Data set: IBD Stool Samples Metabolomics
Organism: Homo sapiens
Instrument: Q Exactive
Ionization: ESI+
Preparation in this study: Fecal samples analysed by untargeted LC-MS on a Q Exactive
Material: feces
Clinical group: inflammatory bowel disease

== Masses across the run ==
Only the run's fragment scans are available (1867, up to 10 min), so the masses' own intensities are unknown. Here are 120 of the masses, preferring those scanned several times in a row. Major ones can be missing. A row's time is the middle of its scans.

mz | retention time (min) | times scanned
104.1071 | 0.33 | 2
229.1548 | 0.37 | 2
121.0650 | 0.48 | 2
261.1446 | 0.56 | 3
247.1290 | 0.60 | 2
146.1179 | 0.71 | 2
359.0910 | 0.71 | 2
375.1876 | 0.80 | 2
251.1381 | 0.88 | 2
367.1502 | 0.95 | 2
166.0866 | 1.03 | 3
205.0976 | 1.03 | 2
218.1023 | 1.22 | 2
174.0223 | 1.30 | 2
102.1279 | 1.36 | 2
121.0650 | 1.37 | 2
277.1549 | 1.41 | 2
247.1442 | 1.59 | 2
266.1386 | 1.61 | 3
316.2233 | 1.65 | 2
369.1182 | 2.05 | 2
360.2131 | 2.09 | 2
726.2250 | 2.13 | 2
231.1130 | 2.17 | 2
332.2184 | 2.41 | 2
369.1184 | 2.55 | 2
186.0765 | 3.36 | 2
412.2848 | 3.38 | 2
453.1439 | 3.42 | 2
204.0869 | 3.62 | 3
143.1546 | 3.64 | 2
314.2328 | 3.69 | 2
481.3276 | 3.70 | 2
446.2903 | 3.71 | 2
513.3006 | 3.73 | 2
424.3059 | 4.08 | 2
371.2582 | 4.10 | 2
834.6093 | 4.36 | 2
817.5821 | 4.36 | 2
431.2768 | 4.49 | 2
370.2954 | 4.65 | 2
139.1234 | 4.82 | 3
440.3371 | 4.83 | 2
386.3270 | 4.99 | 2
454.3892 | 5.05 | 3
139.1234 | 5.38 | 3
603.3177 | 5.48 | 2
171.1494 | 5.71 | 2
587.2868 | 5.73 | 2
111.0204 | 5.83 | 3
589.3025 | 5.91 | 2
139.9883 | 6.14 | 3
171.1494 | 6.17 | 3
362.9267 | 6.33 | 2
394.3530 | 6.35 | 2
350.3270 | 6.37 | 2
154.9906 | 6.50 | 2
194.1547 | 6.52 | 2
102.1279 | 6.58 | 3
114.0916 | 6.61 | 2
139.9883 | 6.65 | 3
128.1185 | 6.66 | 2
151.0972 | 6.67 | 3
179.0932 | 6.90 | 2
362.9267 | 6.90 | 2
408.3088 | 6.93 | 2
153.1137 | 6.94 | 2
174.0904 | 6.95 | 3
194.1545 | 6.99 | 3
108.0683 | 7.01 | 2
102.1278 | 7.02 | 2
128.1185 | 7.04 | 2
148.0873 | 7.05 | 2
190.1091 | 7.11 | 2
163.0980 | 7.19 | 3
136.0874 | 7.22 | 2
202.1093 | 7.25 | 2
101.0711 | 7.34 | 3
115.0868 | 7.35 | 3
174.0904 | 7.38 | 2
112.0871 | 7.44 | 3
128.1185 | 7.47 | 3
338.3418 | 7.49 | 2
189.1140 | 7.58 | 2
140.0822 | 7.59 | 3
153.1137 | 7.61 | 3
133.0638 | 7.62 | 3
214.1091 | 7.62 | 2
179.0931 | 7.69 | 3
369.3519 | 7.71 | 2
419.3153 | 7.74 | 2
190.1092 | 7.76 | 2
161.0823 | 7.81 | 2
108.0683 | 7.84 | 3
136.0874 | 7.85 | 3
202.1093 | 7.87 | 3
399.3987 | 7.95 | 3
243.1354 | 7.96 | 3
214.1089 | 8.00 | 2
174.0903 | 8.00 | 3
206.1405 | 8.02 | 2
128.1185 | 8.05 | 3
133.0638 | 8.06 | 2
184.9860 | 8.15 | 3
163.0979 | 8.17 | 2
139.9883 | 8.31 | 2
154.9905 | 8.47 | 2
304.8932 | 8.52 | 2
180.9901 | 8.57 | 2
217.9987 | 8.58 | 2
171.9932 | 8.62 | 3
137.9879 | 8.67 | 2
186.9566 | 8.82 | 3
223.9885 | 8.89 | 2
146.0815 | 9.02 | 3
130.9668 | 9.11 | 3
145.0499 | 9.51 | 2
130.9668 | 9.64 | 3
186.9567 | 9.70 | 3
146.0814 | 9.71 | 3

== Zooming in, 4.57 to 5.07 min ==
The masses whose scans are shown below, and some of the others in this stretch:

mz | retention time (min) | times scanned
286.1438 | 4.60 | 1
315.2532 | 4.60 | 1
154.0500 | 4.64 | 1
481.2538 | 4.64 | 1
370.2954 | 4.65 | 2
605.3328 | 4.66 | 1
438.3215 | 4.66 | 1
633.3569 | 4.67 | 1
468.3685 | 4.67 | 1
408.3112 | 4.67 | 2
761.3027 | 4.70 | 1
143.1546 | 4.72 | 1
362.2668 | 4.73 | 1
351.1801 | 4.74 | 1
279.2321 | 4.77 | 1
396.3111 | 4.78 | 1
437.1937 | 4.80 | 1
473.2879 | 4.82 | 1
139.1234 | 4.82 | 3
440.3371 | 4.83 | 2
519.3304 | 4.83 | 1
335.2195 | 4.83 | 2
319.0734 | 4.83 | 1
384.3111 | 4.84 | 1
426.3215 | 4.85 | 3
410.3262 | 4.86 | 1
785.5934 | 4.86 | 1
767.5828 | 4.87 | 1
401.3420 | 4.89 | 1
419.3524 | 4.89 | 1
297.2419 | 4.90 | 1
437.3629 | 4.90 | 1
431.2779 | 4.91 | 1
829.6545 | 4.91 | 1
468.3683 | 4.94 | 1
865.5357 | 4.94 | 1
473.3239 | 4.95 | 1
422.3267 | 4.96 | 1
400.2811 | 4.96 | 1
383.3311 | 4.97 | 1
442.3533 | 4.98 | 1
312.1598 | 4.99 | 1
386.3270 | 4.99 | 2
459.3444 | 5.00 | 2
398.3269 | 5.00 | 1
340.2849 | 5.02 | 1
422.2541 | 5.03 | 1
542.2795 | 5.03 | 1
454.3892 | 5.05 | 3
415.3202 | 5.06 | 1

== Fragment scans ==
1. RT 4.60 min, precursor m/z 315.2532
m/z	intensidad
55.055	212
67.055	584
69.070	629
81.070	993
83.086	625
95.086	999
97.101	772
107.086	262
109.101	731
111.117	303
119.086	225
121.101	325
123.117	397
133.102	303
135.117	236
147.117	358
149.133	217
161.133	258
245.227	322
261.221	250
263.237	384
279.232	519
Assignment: C18H35O4+; most likely C18H34O4 as [M+H]+. No structure assigned.
Fragment ions: 55.055 C4H7+; 67.055 C5H7+; 69.070 C5H9+; 81.070 C6H9+; 83.086 C6H11+; 95.086 C7H11+; 97.101 C7H13+; 107.086 C8H11+; 109.101 C8H13+; 111.117 C8H15+; 119.086 C9H11+; 121.101 C9H13+; 123.117 C9H15+; 133.102 C10H13+; 135.117 C10H15+; 147.117 C11H15+; 149.133 C11H17+; 161.133 C12H17+; 261.221 C18H29O+; 279.232 C18H31O2+

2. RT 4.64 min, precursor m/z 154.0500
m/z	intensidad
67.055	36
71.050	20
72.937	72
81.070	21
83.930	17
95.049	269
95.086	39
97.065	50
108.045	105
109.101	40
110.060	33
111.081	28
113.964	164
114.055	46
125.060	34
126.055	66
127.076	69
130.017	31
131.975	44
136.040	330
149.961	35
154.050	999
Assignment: C7H8NO3+; most likely C7H7NO3 as [M+H]+. No structure assigned.
Fragment ions: 67.055 C5H7+; 71.050 C4H7O+; 95.049 C6H7O+; 108.045 C6H6NO+; 110.060 C6H8NO+; 126.055 C6H8NO2+; 136.040 C7H6NO2+; 154.050 C7H8NO3+ precursor
Chance of each structure for C7H7NO3 [M+H]+: 5-Aminosalicylic acid, Nc1ccc(O)c(C(=O)O)c1: 17%; Iso-maleimycin, O=C1NC(=O)C2=C1CC(O)C2: 11%; 2-Amino-5-hydroxybenzoic acid, Nc1ccc(O)cc1C(=O)O: 9%; something else: 63%

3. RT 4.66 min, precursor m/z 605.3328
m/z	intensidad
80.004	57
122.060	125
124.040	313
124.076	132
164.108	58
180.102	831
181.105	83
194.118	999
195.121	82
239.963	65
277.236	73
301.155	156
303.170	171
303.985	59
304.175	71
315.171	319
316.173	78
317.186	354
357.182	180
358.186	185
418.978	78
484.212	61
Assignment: C34H45N4O6+; most likely C34H44N4O6 as [M+H]+. No structure assigned.
Fragment ions: 122.060 C7H8NO+; 124.040 C6H6NO2+; 124.076 C7H10NO+; 180.102 C10H14NO2+; 194.118 C11H16NO2+; 301.155 C17H21N2O3+; 303.170 C17H23N2O3+; 315.171 C18H23N2O3+; 317.186 C18H25N2O3+; 357.182 C20H25N2O4+; 358.186 C15H26N4O6+•

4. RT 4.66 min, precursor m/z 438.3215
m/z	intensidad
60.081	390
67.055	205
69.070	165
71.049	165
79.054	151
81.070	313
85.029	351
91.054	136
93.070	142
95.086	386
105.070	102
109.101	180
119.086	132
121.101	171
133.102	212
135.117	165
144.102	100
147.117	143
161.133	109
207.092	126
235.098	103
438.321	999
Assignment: Fragments are those of a acylcarnitine. Mass fits CAR 18:3;O, C25H43NO5, as [M+H]+.
Fragment ions: 60.081 C3H10N+; 67.055 C5H7+; 69.070 C5H9+; 71.049 C4H7O+; 79.054 C6H7+; 81.070 C6H9+; 85.029 C4H5O2+; 91.054 C7H7+; 93.070 C7H9+; 95.086 C7H11+; 105.070 C8H9+; 109.101 C8H13+; 119.086 C9H11+; 121.101 C9H13+; 133.102 C10H13+; 135.117 C10H15+; 144.102 C7H14NO2+; 147.117 C11H15+; 161.133 C12H17+; 438.321 C25H44NO5+ precursor

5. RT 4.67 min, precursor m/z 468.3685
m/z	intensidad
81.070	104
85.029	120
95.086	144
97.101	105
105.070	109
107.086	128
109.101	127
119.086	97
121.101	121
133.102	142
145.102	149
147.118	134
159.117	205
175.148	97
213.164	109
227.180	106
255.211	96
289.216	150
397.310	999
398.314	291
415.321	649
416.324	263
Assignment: Formula C27H46O5, ion [M+NH4]+. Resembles trihydroxycholestanoic acid (CC(CCCC(C)C1CCC2C3C(O)CC4CC(O)CCC4(C)C3CC(O)C12C)C(=O)O) but not peak for peak; possibly an isomer.
Fragment ions: 81.070 C6H9+; 95.086 C7H11+; 97.101 C7H13+; 105.070 C8H9+; 107.086 C8H11+; 109.101 C8H13+; 119.086 C9H11+; 121.101 C9H13+; 133.102 C10H13+; 145.102 C11H13+; 147.118 C11H15+; 159.117 C12H15+; 213.164 C16H21+; 227.180 C17H23+; 255.211 C19H27+; 397.310 C27H41O2+; 415.321 C27H43O3+

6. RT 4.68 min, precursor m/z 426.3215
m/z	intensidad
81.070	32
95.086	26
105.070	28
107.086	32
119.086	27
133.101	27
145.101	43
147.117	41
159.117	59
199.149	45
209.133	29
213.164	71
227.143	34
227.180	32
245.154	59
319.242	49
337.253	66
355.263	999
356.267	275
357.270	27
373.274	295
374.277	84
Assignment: Neutral formula C24H40O5 ([M+NH4]+); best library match cholic acid, SMILES CC(CCC(=O)O)C1CCC2C3C(O)CC4CC(O)CCC4(C)C3CC(O)C12C.
Fragment ions: 81.070 C6H9+; 95.086 C7H11+; 105.070 C8H9+; 107.086 C8H11+; 119.086 C9H11+; 133.101 C10H13+; 145.101 C11H13+; 147.117 C11H15+; 159.117 C12H15+; 199.149 C15H19+; 209.133 C16H17+; 213.164 C16H21+; 227.143 C16H19O+; 227.180 C17H23+; 337.253 C24H33O+; 355.263 C24H35O2+; 373.274 C24H37O3+

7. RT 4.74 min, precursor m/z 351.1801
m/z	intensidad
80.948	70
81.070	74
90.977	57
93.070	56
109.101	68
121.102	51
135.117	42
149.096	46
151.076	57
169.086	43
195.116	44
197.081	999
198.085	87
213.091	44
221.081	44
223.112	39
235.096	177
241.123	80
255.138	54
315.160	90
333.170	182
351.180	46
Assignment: C19H27O6+; most likely C19H26O6 as [M+H]+. No structure assigned.
Fragment ions: 81.070 C6H9+; 93.070 C7H9+; 109.101 C8H13+; 121.102 C9H13+; 135.117 C10H15+; 149.096 C10H13O+; 151.076 C9H11O2+; 169.086 C9H13O3+; 197.081 C10H13O4+; 221.081 C12H13O4+; 235.096 C13H15O4+; 241.123 C16H17O2+; 255.138 C17H19O2+; 315.160 C19H23O4+; 333.170 C19H25O5+; 351.180 C19H27O6+ precursor

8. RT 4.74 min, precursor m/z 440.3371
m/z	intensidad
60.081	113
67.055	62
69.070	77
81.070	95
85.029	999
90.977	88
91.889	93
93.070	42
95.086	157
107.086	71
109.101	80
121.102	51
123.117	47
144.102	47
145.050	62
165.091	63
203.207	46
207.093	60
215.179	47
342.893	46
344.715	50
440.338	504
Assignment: Fragments are those of a acylcarnitine. Mass fits CAR 18:2;O, C25H45NO5, as [M+H]+.
Fragment ions: 60.081 C3H10N+; 67.055 C5H7+; 69.070 C5H9+; 81.070 C6H9+; 85.029 C4H5O2+; 93.070 C7H9+; 95.086 C7H11+; 107.086 C8H11+; 109.101 C8H13+; 121.102 C9H13+; 123.117 C9H15+; 144.102 C7H14NO2+; 145.050 C6H9O4+; 165.091 C10H13O2+; 215.179 C16H23+; 440.338 C25H46NO5+ precursor

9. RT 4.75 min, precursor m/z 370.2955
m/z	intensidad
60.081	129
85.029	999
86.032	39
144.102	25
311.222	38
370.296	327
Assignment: [M+H]+ of CAR 14:1, C21H39NO4 (rule-based lipid annotation).
Fragment ions: 60.081 C3H10N+; 85.029 C4H5O2+; 370.296 C21H40NO4+ precursor

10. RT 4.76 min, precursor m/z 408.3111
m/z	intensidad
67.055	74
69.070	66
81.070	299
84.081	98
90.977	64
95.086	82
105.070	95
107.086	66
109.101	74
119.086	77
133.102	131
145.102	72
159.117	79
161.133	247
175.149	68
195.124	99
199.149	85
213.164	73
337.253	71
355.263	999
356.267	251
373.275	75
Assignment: Composition C24H42NO4+; not identified further. Class: Steroids and steroid derivatives.
Fragment ions: 67.055 C5H7+; 69.070 C5H9+; 81.070 C6H9+; 95.086 C7H11+; 105.070 C8H9+; 107.086 C8H11+; 109.101 C8H13+; 119.086 C9H11+; 133.102 C10H13+; 145.102 C11H13+; 159.117 C12H15+; 161.133 C12H17+; 175.149 C13H19+; 199.149 C15H19+; 213.164 C16H21+; 337.253 C24H33O+; 355.263 C24H35O2+; 373.275 C24H37O3+

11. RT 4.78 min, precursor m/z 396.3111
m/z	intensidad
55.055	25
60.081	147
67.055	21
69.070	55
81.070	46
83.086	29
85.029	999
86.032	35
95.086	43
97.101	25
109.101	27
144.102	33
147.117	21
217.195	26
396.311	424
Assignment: acylcarnitine; CAR 16:2; C23H41NO4; [M+H]+.
Fragment ions: 60.081 C3H10N+; 69.070 C5H9+; 81.070 C6H9+; 85.029 C4H5O2+; 95.086 C7H11+; 396.311 C23H42NO4+ precursor

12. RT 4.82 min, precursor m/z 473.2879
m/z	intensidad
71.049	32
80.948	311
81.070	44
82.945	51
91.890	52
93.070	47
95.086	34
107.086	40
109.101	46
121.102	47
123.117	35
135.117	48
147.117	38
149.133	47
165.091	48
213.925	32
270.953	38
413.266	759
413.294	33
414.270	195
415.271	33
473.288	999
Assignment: C26H42NaO6+; most likely C26H42O6 as [M+Na]+. No structure assigned.
Fragment ions: 71.049 C4H7O+; 81.070 C6H9+; 93.070 C7H9+; 95.086 C7H11+; 107.086 C8H11+; 109.101 C8H13+; 121.102 C9H13+; 123.117 C9H15+; 135.117 C10H15+; 147.117 C11H15+; 149.133 C11H17+; 165.091 C10H13O2+; 413.266 C24H38NaO4+; 473.288 C26H42NaO6+ precursor

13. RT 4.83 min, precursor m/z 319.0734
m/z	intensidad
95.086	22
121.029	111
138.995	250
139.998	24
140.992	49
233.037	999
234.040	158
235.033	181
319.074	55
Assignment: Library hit: Fenofibric acid; C17H15ClO4; [M+H]+; c1cc(OC(C)(C)C(=O)O)ccc1C(=O)c1ccc(Cl)cc1.
Fragment ions: 121.029 C7H5O2+; 138.995 C7H4ClO+ (*C(=O)c1ccc(Cl)cc1); 233.037 C13H10ClO2+ (*Oc1ccc(C(=O)c2ccc(Cl)cc2)cc1); 319.074 C17H16ClO4+ precursor

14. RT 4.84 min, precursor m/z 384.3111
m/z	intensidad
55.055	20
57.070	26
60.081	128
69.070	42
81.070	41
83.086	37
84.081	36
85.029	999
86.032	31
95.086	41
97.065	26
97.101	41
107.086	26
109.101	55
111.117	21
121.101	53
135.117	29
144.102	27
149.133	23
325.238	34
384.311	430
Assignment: Level 3: CAR 15:1 | C22H41NO4 | [M+H]+.
Fragment ions: 60.081 C3H10N+; 69.070 C5H9+; 81.070 C6H9+; 85.029 C4H5O2+; 95.086 C7H11+; 97.101 C7H13+; 109.101 C8H13+; 121.101 C9H13+; 384.311 C22H42NO4+ precursor

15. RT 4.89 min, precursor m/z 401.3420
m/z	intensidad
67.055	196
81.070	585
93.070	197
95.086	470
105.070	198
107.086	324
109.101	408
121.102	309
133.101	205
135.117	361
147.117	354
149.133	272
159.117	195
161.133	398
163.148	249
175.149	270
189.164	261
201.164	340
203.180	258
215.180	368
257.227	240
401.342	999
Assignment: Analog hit: 24(S)-hydroxycholesterol | CC(C)C(O)CCC(C)C1CCC2C3CC=C4CC(O)CCC4(C)C3CCC12C | [M+H-H2O]+ | delta +15.9949 | +O. 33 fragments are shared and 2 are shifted. That gives C27H45O2+. Most simply an extra oxygen (hydroxylated or oxidized form), position undetermined. The link is tentative.
Fragment ions: 67.055 C5H7+; 81.070 C6H9+; 93.070 C7H9+; 95.086 C7H11+; 105.070 C8H9+; 107.086 C8H11+; 109.101 C8H13+; 121.102 C9H13+; 133.101 C10H13+; 135.117 C10H15+; 147.117 C11H15+; 149.133 C11H17+; 159.117 C12H15+; 161.133 C12H17+; 163.148 C12H19+; 175.149 C13H19+; 189.164 C14H21+; 201.164 C15H21+; 203.180 C15H23+; 215.180 C16H23+; 257.227 C19H29+; 401.342 C27H45O2+ precursor

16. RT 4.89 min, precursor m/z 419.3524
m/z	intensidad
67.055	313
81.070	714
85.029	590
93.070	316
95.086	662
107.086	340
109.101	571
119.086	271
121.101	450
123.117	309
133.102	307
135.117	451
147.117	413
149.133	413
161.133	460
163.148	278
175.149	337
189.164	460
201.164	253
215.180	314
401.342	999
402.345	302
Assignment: Composition C27H47O3+; not identified further. Class: Steroids and steroid derivatives.
Fragment ions: 67.055 C5H7+; 81.070 C6H9+; 85.029 C4H5O2+; 93.070 C7H9+; 95.086 C7H11+; 107.086 C8H11+; 109.101 C8H13+; 119.086 C9H11+; 121.101 C9H13+; 123.117 C9H15+; 133.102 C10H13+; 135.117 C10H15+; 147.117 C11H15+; 149.133 C11H17+; 161.133 C12H17+; 163.148 C12H19+; 175.149 C13H19+; 189.164 C14H21+; 201.164 C15H21+; 215.180 C16H23+; 401.342 C27H45O2+
Chance of each structure for C27H46O3 [M+H]+: 7alpha,25-dihydroxycholesterol, CC(CCCC(C)(C)O)C1CCC2C3C(O)C=C4CC(O)CCC4(C)C3CCC12C: 8%; Dihydroxycholesterol, CC(CCCC(C)C1CCC2C3CC=C4CC(O)CCC4(C)C3CCC12C)C(O)O: 3%; 24S,25-dihydroxycholesterol, CC(CCC(O)C(C)(C)O)C1CCC2C3CC=C4CC(O)CCC4(C)C3CCC12C: 3%; CC(CCCC(C)C1CCC2C3CC4OCC5(CCCCC45)C3CCC12C)C(O)O: 3%; something else: 83%

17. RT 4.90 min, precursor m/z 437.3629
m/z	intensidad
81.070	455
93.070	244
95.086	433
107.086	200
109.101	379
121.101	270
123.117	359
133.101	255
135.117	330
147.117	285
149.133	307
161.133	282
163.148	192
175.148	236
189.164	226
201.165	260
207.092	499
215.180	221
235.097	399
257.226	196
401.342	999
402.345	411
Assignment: C27H49O4+; most likely C27H48O4 as [M+H]+. No structure assigned. Class: Steroids and steroid derivatives.
Fragment ions: 81.070 C6H9+; 93.070 C7H9+; 95.086 C7H11+; 107.086 C8H11+; 109.101 C8H13+; 121.101 C9H13+; 123.117 C9H15+; 133.101 C10H13+; 135.117 C10H15+; 147.117 C11H15+; 149.133 C11H17+; 161.133 C12H17+; 163.148 C12H19+; 175.148 C13H19+; 189.164 C14H21+; 201.165 C15H21+; 215.180 C16H23+; 401.342 C27H45O2+

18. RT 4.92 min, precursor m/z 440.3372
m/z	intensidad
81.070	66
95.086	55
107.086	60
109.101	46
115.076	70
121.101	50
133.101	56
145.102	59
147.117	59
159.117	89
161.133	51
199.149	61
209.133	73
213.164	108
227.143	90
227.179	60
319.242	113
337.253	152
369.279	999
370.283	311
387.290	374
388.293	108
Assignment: Cholic Acid, Methyl Ester, COC(=O)CCC(C)C1CCC2C3C(O)CC4CC(O)CCC4(C)C3CC(O)C12C or a close isomer (C25H42O5, [M+NH4]+). Class: Steroids and steroid derivatives.
Fragment ions: 81.070 C6H9+; 95.086 C7H11+; 107.086 C8H11+; 109.101 C8H13+; 115.076 C6H11O2+; 121.101 C9H13+; 133.101 C10H13+; 145.102 C11H13+; 147.117 C11H15+; 159.117 C12H15+; 161.133 C12H17+; 199.149 C15H19+; 209.133 C16H17+; 213.164 C16H21+; 227.143 C16H19O+; 227.179 C17H23+; 337.253 C24H33O+; 369.279 C25H37O2+; 387.290 C25H39O3+
Chance of each structure for C25H42O5 [M+NH4]+: Cholic Acid, Methyl Ester, COC(=O)CCC(C)C1CCC2C3C(O)CC4CC(O)CCC4(C)C3CC(O)C12C: 28%; CC(CC(C)C1CCC2C3C(O)CC4CC(O)CCC4(C)C3CC(O)C12C)C(=O)O: 6%; COC(=O)CCC(C)C1CC(O)C2C3C(O)CC4CC(O)CCC4(C)C3CCC12C: 3%; something else: 63%

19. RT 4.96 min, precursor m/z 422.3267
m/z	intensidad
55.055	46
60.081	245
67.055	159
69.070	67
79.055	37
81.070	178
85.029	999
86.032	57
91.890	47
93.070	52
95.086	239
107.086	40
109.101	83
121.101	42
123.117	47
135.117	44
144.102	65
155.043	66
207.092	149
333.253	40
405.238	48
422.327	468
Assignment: Composition C25H44NO4+; not identified further. Class: Fatty Acyls.
Fragment ions: 55.055 C4H7+; 60.081 C3H10N+; 67.055 C5H7+; 69.070 C5H9+; 81.070 C6H9+; 85.029 C4H5O2+; 93.070 C7H9+; 95.086 C7H11+; 109.101 C8H13+; 121.101 C9H13+; 123.117 C9H15+; 135.117 C10H15+; 144.102 C7H14NO2+; 422.327 C25H44NO4+ precursor

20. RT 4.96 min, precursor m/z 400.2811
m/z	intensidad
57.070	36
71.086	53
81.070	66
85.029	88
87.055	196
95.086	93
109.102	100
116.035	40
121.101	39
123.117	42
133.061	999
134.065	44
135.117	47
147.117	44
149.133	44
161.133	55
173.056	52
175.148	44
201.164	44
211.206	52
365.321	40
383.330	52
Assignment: [M+H]+ of C20H37N3O5; a weak lead is CCCCCCCCCCCCCC(=O)NCC(=O)NC(CC(N)=O)C(=O)O or something close to it.
Fragment ions: 71.086 C5H11+; 81.070 C6H9+; 85.029 C4H5O2+; 87.055 C3H7N2O+; 95.086 C7H11+; 109.102 C8H13+; 116.035 C4H6NO3+; 123.117 C9H15+; 133.061 C4H9N2O3+; 135.117 C10H15+; 147.117 C11H15+; 149.133 C11H17+; 161.133 C12H17+; 173.056 C6H9N2O4+; 175.148 C13H19+; 201.164 C15H21+; 211.206 C14H27O+

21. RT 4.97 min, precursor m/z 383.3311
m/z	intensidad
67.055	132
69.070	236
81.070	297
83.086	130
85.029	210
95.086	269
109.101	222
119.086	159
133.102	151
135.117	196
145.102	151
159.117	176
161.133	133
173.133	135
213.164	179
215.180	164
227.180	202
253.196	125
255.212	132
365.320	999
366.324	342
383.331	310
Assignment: Composition C27H43O+; not identified further.
Fragment ions: 67.055 C5H7+; 69.070 C5H9+; 81.070 C6H9+; 83.086 C6H11+; 95.086 C7H11+; 109.101 C8H13+; 119.086 C9H11+; 133.102 C10H13+; 135.117 C10H15+; 145.102 C11H13+; 159.117 C12H15+; 161.133 C12H17+; 173.133 C13H17+; 213.164 C16H21+; 215.180 C16H23+; 227.180 C17H23+; 253.196 C19H25+; 255.212 C19H27+; 365.320 C27H41+; 383.331 C27H43O+ precursor

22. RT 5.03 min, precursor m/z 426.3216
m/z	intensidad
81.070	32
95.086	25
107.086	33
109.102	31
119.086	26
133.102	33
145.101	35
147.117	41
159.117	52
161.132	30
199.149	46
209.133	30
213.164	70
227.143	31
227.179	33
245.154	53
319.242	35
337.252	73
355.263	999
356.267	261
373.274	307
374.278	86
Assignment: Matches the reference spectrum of cholic acid. Formula C24H40O5, ion [M+NH4]+, structure CC(CCC(=O)O)C1CCC2C3C(O)CC4CC(O)CCC4(C)C3CC(O)C12C.
Fragment ions: 81.070 C6H9+; 95.086 C7H11+; 107.086 C8H11+; 119.086 C9H11+; 133.102 C10H13+; 145.101 C11H13+; 147.117 C11H15+; 159.117 C12H15+; 161.132 C12H17+; 199.149 C15H19+; 209.133 C16H17+; 213.164 C16H21+; 227.143 C16H19O+; 227.179 C17H23+; 337.252 C24H33O+; 355.263 C24H35O2+; 373.274 C24H37O3+

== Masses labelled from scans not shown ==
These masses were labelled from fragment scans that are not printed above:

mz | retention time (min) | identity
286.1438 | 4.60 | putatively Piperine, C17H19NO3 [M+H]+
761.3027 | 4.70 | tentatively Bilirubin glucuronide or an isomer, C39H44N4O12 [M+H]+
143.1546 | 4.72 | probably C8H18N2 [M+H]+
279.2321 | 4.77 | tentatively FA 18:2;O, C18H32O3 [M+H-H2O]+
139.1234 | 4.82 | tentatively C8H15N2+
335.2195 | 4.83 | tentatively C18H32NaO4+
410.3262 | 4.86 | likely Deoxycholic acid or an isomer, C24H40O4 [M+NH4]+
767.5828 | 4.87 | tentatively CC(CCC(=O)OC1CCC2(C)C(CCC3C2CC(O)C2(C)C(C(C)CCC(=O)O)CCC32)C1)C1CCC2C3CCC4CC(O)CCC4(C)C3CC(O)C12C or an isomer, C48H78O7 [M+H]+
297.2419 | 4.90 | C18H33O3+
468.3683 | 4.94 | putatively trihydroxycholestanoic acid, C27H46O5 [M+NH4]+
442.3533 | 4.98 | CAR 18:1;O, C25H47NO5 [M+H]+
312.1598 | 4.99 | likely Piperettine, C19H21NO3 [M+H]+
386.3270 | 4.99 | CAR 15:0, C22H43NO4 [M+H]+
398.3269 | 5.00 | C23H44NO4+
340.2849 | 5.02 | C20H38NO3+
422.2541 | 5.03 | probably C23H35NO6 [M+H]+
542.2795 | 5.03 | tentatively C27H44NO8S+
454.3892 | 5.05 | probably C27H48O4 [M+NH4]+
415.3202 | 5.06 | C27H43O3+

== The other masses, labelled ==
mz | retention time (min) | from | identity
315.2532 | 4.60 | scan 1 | probably C18H34O4 [M+H]+
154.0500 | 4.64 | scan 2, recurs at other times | probably C7H7NO3 [M+H]+ (perhaps background, or a peak's tail)
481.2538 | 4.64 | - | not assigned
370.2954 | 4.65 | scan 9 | CAR 14:1, C21H39NO4 [M+H]+
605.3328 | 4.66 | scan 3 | probably C34H44N4O6 [M+H]+
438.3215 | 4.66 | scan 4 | CAR 18:3;O, C25H43NO5 [M+H]+
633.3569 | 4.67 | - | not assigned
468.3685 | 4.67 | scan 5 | tentatively trihydroxycholestanoic acid or an isomer, C27H46O5 [M+NH4]+
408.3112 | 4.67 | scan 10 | C24H42NO4+
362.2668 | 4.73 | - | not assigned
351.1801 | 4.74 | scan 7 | probably C19H26O6 [M+H]+
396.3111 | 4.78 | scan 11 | CAR 16:2, C23H41NO4 [M+H]+
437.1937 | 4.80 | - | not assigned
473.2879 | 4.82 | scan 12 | probably C26H42O6 [M+Na]+
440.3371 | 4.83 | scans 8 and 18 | CAR 18:2;O, C25H45NO5 [M+H]+
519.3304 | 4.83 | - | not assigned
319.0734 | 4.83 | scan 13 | putatively Fenofibric acid, C17H15ClO4 [M+H]+
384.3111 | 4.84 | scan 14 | CAR 15:1, C22H41NO4 [M+H]+
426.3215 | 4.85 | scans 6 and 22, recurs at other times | putatively cholic acid, C24H40O5 [M+NH4]+ (perhaps background, or a peak's tail)
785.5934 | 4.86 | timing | probably [2M+H]+ of the molecule that gives 410.3262 (likely Deoxycholic acid or an isomer)
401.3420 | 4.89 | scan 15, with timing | probably [M+H-2H2O]+ of the molecule that gives 437.3629 (C27H48O4)
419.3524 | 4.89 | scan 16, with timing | probably [M+H-H2O]+ of the molecule that gives 437.3629 (C27H48O4)
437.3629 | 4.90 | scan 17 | probably C27H48O4 [M+H]+
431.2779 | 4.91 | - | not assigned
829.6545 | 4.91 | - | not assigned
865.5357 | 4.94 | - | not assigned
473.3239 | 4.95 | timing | probably [M+Na]+ of the molecule that gives 468.3683 (putatively trihydroxycholestanoic acid)
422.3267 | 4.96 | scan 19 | C25H44NO4+
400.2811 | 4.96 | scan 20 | tentatively CCCCCCCCCCCCCC(=O)NCC(=O)NC(CC(N)=O)C(=O)O or an isomer, C20H37N3O5 [M+H]+
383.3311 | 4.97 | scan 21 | C27H43O+
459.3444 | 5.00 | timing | probably [M+Na]+ of the molecule that gives 454.3892 (C27H48O4)

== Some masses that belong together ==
- At 4.86 min, 2 masses probably come from one molecule, likely Deoxycholic acid or an isomer (C24H40O4): 410.3262 [M+NH4]+ and 785.5934 [2M+H]+.
- At 4.90 min, 3 masses probably come from one molecule, C27H48O4: 437.3629 [M+H]+, 419.3524 [M+H-H2O]+ and 401.3420 [M+H-2H2O]+.
- At 4.94 min, 2 masses probably come from one molecule, putatively trihydroxycholestanoic acid (C27H46O5): 468.3683 [M+NH4]+ and 473.3239 [M+Na]+.
- At 5.05 min, 2 masses probably come from one molecule, C27H48O4: 454.3892 [M+NH4]+ and 459.3444 [M+Na]+.